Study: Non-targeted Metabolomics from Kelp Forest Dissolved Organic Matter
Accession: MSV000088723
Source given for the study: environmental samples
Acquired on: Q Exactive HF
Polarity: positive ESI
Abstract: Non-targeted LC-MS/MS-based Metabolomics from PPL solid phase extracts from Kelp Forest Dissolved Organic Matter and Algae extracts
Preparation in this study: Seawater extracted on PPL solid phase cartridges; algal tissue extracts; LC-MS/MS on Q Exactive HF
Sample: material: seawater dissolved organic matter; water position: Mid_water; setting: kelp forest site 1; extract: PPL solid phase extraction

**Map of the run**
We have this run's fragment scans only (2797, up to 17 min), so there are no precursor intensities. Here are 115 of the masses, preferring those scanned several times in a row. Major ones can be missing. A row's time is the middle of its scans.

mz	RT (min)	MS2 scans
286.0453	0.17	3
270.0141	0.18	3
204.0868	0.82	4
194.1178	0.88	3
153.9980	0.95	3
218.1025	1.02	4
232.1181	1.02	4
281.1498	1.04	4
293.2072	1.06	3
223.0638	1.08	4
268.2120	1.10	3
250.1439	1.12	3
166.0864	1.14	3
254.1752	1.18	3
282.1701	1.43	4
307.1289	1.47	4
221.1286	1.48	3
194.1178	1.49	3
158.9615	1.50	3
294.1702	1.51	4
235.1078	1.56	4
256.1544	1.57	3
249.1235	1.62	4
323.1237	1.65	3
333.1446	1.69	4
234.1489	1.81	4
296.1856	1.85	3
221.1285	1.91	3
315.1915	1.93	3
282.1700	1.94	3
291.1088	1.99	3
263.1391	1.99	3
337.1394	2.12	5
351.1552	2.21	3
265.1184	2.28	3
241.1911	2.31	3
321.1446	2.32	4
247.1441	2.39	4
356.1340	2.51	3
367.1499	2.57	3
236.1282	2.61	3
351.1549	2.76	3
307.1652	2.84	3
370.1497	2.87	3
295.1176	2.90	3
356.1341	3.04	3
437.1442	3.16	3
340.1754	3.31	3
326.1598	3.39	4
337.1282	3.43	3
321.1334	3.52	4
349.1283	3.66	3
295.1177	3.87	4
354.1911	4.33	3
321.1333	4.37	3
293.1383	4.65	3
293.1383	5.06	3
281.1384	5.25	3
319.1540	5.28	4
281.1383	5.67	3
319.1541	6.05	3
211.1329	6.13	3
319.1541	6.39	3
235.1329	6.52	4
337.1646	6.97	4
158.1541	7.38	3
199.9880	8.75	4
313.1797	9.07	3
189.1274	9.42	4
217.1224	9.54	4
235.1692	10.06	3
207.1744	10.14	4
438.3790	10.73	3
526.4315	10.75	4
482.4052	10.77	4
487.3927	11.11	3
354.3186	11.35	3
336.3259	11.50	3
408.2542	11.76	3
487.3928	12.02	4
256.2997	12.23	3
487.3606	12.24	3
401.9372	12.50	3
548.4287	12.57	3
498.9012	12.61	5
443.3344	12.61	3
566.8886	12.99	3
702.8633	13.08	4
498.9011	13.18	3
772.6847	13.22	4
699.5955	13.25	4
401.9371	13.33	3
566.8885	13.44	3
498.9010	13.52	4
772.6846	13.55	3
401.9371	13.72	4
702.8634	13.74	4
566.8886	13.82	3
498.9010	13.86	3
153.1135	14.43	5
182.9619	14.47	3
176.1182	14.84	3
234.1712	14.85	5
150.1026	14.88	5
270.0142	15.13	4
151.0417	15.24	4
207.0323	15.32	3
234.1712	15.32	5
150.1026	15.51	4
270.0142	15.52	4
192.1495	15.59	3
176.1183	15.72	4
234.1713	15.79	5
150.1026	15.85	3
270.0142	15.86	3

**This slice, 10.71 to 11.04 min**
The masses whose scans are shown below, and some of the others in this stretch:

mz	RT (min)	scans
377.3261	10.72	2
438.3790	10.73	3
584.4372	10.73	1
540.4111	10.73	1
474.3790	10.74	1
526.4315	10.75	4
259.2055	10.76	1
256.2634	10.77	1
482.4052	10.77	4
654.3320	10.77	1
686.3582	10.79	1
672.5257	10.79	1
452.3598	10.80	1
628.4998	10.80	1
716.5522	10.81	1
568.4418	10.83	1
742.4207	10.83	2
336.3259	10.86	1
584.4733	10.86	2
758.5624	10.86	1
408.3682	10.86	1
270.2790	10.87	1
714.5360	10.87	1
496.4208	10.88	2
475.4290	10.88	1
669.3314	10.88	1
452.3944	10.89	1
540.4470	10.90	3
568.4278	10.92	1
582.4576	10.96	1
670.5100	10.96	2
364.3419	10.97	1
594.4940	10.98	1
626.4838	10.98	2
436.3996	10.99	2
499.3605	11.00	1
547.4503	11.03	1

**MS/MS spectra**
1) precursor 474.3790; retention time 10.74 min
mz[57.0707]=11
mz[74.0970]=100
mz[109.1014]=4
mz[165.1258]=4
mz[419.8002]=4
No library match. Formula candidates: C26H52NO6+ 0.63. Under C26H52NO6+: fragment formulas: 74.0970 C4H12N+, 57.0707 C4H9+.

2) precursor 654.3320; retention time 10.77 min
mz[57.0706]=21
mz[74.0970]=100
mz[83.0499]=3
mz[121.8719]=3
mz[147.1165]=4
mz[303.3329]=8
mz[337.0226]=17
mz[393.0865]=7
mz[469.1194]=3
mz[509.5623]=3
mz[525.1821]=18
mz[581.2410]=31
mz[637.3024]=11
Ion formula probably C33H54NO8P2+. A better scan would help confirm this. Confidence 0.76.
Peak assignments: 57.0706: C4H9+ | 393.0865: C15H23O8P2+ | 525.1821: C25H35O8P2+ (C8H19N lost)

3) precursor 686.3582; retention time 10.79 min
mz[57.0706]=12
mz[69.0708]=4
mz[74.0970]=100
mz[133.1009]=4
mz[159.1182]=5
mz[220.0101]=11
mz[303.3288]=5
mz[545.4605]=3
Ion formula probably C34H58NO9P2+. A better scan would help confirm this. Confidence 0.78.
Peak assignments: 57.0706: C4H9+ | 159.1182: C12H15+

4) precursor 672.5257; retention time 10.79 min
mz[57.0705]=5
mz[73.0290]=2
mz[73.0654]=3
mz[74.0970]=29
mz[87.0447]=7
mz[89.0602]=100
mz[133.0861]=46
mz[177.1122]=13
Ion formula probably C34H74NO11+. Confidence 0.87.
Peak assignments: 57.0705: C4H9+ | 87.0447: C4H7O2+ | 89.0602: C4H9O2+ | 133.0861: C6H13O3+ | 177.1122: C8H17O4+

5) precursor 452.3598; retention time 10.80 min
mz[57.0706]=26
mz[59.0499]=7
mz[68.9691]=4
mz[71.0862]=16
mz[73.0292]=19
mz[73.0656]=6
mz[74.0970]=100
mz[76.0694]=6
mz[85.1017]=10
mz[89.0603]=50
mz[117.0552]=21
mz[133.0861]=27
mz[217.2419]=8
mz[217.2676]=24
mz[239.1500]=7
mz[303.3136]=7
Ion formula probably C23H50NO7+. Confidence 0.53.
Peak assignments: 57.0706: C4H9+ | 59.0499: C3H7O+ | 71.0862: C5H11+ | 73.0292: C3H5O2+ | 73.0656: C4H9O+ | 85.1017: C6H13+ | 89.0603: C4H9O2+ | 117.0552: C5H9O3+ | 133.0861: C6H13O3+ | 239.1500: C10H23O6+

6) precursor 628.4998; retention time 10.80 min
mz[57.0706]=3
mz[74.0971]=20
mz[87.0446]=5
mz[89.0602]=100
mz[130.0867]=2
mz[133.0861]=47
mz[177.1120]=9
Ion formula probably C32H70NO10+. Confidence 0.88.
Peak assignments: 87.0446: C4H7O2+ | 89.0602: C4H9O2+ | 133.0861: C6H13O3+ | 177.1120: C8H17O4+

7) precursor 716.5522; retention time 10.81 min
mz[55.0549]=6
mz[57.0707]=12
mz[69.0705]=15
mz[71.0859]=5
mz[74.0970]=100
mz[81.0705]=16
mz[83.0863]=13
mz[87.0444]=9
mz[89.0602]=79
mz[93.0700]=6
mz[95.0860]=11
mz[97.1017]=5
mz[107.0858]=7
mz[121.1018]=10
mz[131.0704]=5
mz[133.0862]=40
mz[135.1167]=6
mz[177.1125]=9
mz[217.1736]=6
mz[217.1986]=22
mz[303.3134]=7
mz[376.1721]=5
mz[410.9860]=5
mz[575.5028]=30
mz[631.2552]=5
Ion formula probably C36H78NO12+. A better scan would help confirm this. Confidence 0.75.
Peak assignments: 55.0549: C4H7+ | 57.0707: C4H9+ | 69.0705: C5H9+ | 71.0859: C5H11+ | 81.0705: C6H9+ | 83.0863: C6H11+ | 87.0444: C4H7O2+ | 89.0602: C4H9O2+ | 93.0700: C7H9+ | 95.0860: C7H11+ | 97.1017: C7H13+ | 107.0858: C8H11+ | 121.1018: C9H13+ | 131.0704: C6H11O3+ | 133.0862: C6H13O3+ | 135.1167: C10H15+ | 177.1125: C8H17O4+

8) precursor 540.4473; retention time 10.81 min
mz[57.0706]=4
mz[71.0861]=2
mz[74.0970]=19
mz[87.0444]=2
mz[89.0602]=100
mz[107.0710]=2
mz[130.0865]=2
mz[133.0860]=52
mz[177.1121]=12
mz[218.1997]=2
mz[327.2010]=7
[M+NH4]+ of C28H58O8; a weak lead is CCCCCCCCCCCCCCOCCOCCOCCOCCOCCOCCOCCO or something close to it. Confidence 0.59.
Peak assignments: 57.0706: C4H9+

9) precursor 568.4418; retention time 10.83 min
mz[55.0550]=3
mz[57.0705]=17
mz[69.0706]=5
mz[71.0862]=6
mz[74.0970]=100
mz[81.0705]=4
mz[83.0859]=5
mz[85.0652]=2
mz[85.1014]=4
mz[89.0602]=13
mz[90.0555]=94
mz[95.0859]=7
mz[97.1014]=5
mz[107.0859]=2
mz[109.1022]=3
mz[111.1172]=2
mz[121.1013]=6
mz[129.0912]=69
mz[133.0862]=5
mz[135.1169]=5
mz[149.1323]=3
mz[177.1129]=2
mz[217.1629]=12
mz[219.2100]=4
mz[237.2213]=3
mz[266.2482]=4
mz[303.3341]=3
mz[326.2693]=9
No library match. Formula candidates: C29H62NO9+ 0.71. Under C29H62NO9+: assigned product ions: 266.2482 C17H32NO+, 135.1169 C10H15+, 133.0862 C6H13O3+, 129.0912 C7H13O2+, 121.1013 C9H13+, 97.1014 C7H13+, 95.0859 C7H11+, 89.0602 C4H9O2+, 85.1014 C6H13+, 83.0859 C6H11+, 71.0862 C5H11+, 69.0706 C5H9+, 57.0705 C4H9+.

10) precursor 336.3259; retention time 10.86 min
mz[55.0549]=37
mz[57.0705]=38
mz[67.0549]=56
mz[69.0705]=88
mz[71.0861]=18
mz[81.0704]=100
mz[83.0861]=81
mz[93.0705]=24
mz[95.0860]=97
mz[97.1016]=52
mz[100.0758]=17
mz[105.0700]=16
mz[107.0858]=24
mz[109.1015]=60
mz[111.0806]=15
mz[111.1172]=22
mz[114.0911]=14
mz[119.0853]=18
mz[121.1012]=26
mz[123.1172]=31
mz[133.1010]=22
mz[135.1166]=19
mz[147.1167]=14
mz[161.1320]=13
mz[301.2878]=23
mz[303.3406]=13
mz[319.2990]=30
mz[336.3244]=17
Tentatively the lipid FA 22:2 amide (C22H41NO, [M+H]+). Confidence 0.61.
Peak assignments: 55.0549: C4H7+ | 57.0705: C4H9+ | 67.0549: C5H7+ | 69.0705: C5H9+ | 71.0861: C5H11+ | 81.0704: C6H9+ | 83.0861: C6H11+ | 93.0705: C7H9+ | 95.0860: C7H11+ | 97.1016: C7H13+ | 100.0758: C5H10NO+ | 105.0700: C8H9+ | 107.0858: C8H11+ | 109.1015: C8H13+ | 111.0806: C7H11O+ | 111.1172: C8H15+ | 114.0911: C6H12NO+ | 119.0853: C9H11+ | 121.1012: C9H13+ | 123.1172: C9H15+ | 133.1010: C10H13+ | 135.1166: C10H15+ | 147.1167: C11H15+ | 161.1320: C12H17+ | 336.3244: C22H42NO+ precursor

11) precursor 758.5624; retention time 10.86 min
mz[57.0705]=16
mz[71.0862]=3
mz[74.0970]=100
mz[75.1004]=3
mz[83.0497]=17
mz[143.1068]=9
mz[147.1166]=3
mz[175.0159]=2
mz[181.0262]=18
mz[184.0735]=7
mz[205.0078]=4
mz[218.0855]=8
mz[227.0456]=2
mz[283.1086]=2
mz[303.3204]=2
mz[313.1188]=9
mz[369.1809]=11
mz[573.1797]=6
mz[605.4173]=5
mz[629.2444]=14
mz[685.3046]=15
Ion formula probably C38H80NO13+. Another ion of the same compound would help confirm this. Confidence 0.51.
Peak assignments: 57.0705: C4H9+ | 74.0970: C4H12N+ | 83.0497: C5H7O+ | 143.1068: C8H15O2+

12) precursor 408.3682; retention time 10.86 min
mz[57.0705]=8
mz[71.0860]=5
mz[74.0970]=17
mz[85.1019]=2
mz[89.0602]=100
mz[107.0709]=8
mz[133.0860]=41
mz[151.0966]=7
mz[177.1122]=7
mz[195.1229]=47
[M+NH4]+ of C22H46O5; a weak lead is 2-[2-[2-(2-tetradecoxyethoxy)ethoxy]ethoxy]ethanol, CCCCCCCCCCCCCCOCCOCCOCCOCCO or something close to it. Confidence 0.64.
Peak assignments: 57.0705: C4H9+ | 71.0860: C5H11+ | 107.0709: C4H11O3+ | 151.0966: C6H15O4+ | 195.1229: C8H19O5+

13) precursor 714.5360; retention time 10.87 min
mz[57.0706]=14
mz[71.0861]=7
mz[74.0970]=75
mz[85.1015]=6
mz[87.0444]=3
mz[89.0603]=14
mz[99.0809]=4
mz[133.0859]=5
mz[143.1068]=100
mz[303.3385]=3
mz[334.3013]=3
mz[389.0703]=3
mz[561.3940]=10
The ion is C36H76NO12+. A better scan would help confirm this. Confidence 0.91.
Peak assignments: 57.0706: C4H9+ | 71.0861: C5H11+ | 85.1015: C6H13+ | 89.0603: C4H9O2+ | 133.0859: C6H13O3+ | 143.1068: C8H15O2+

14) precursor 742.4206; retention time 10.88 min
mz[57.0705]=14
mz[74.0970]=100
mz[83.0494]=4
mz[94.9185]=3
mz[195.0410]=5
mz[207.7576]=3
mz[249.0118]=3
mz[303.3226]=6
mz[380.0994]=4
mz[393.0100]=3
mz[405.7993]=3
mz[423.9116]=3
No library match. Formula: undetermined. Small ions: 74.0970 C4H12N+, 57.0705 C4H9+.

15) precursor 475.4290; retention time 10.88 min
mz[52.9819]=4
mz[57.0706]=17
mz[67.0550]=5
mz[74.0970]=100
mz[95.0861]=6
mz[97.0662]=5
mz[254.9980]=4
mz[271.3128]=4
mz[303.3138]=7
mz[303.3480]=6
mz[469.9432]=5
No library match. Formula: undetermined. Small ions: 95.0861 C7H11+, 74.0970 C4H12N+.

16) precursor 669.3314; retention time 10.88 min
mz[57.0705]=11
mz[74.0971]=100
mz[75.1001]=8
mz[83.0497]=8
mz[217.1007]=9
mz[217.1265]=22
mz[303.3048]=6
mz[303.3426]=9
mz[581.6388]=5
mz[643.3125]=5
Ion formula probably C34H55O9P2+. A better scan would help confirm this. Some main peaks are unassigned, so the spectrum may be mixed.

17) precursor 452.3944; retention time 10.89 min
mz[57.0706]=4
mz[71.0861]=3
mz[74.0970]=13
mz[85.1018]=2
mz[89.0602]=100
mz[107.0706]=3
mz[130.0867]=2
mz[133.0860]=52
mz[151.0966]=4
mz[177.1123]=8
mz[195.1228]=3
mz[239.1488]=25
Likely CCCCCCCCCCCCCCOCCOCCOCCOCCOCCO or a close isomer (C24H50O6, [M+NH4]+). Confidence 0.74.
Peak assignments: 151.0966: C6H15O4+ | 239.1488: C10H23O6+

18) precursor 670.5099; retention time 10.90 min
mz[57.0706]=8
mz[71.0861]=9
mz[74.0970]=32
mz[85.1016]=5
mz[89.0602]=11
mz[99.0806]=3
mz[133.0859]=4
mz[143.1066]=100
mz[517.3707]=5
Ion formula probably C34H72NO11+. Confidence 0.64.
Peak assignments: 57.0706: C4H9+ | 71.0861: C5H11+ | 85.1016: C6H13+ | 89.0602: C4H9O2+ | 143.1066: C8H15O2+

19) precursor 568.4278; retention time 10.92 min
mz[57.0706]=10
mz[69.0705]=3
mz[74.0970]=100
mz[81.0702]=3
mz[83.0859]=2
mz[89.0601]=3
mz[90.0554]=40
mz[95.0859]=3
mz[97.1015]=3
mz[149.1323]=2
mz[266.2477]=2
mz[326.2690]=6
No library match. Formula: undetermined. Small ions: 90.0554 C3H8NO2+, 74.0970 C4H12N+.

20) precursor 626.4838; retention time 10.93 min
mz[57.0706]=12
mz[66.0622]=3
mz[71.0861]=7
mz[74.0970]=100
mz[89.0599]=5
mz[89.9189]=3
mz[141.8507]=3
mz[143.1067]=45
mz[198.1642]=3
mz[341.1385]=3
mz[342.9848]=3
The ion is C32H68NO10+. A better scan would help confirm this. Confidence 0.93.
Peak assignments: 57.0706: C4H9+ | 71.0861: C5H11+ | 89.0599: C4H9O2+ | 143.1067: C8H15O2+

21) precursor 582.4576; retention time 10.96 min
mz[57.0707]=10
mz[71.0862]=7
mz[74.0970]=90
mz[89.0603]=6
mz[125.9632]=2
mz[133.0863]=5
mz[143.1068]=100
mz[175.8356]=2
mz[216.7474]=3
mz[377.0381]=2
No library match. Formula candidates: C30H64NO9+ 0.69. Under C30H64NO9+: peaks explained: 143.1068 C8H15O2+, 133.0863 C6H13O3+, 89.0603 C4H9O2+, 71.0862 C5H11+, 57.0707 C4H9+.

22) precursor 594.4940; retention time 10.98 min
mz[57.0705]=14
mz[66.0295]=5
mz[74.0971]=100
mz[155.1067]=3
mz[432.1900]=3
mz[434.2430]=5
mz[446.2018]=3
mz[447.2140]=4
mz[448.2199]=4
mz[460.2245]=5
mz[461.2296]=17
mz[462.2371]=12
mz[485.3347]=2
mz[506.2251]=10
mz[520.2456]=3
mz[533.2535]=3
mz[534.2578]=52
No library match. Formula: undetermined. Small ions: 74.0971 C4H12N+, 57.0705 C4H9+.

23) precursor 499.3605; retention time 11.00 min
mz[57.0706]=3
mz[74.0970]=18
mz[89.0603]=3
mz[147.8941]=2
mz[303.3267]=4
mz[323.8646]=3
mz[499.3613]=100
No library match. Formula: undetermined. Small ions: 89.0603 C4H9O2+, 74.0970 C4H12N+.

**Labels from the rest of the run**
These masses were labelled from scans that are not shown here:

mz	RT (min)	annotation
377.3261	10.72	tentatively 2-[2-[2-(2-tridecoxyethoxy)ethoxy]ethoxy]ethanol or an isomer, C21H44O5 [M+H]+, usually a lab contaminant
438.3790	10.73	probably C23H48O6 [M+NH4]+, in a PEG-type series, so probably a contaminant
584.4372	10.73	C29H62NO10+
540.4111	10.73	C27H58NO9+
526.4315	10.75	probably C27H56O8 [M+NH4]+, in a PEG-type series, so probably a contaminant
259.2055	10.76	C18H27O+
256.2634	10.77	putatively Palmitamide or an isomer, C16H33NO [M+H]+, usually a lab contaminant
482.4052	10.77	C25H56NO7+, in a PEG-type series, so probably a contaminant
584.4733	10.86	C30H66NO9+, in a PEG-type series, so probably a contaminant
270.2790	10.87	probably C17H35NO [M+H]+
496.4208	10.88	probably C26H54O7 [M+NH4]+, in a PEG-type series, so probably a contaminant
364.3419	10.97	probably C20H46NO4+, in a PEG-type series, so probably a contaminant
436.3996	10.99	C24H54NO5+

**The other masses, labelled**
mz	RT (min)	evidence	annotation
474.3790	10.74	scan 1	unlabelled
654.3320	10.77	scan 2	tentatively C33H54NO8P2+
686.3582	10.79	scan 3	tentatively C34H58NO9P2+
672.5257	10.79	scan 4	tentatively C34H74NO11+, in a PEG-type series, so probably a contaminant
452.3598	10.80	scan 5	tentatively C23H50NO7+
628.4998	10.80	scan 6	tentatively C32H70NO10+, in a PEG-type series, so probably a contaminant
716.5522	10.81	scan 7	tentatively C36H78NO12+, in a PEG-type series, so probably a contaminant
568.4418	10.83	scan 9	unlabelled
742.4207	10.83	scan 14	unlabelled
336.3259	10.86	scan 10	tentatively FA 22:2 amide, C22H41NO [M+H]+, usually a lab contaminant
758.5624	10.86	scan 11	tentatively C38H80NO13+
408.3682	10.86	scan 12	tentatively 2-[2-[2-(2-tetradecoxyethoxy)ethoxy]ethoxy]ethanol or an isomer, C22H46O5 [M+NH4]+, usually a lab contaminant
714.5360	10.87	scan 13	probably C36H76NO12+
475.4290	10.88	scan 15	unlabelled
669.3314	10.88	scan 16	tentatively C34H55O9P2+ (the spectrum may be mixed)
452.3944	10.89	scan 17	likely CCCCCCCCCCCCCCOCCOCCOCCOCCOCCO or an isomer, C24H50O6 [M+NH4]+, usually a lab contaminant
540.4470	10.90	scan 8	tentatively CCCCCCCCCCCCCCOCCOCCOCCOCCOCCOCCOCCO or an isomer, C28H58O8 [M+NH4]+, usually a lab contaminant
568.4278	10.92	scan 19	unlabelled
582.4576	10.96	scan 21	unlabelled
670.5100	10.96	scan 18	tentatively C34H72NO11+
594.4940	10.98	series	probably a PEG-type polymer or detergent, one of a series 44.026 Da apart in neutral mass
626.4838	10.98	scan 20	probably C32H68NO10+
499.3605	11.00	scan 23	unlabelled
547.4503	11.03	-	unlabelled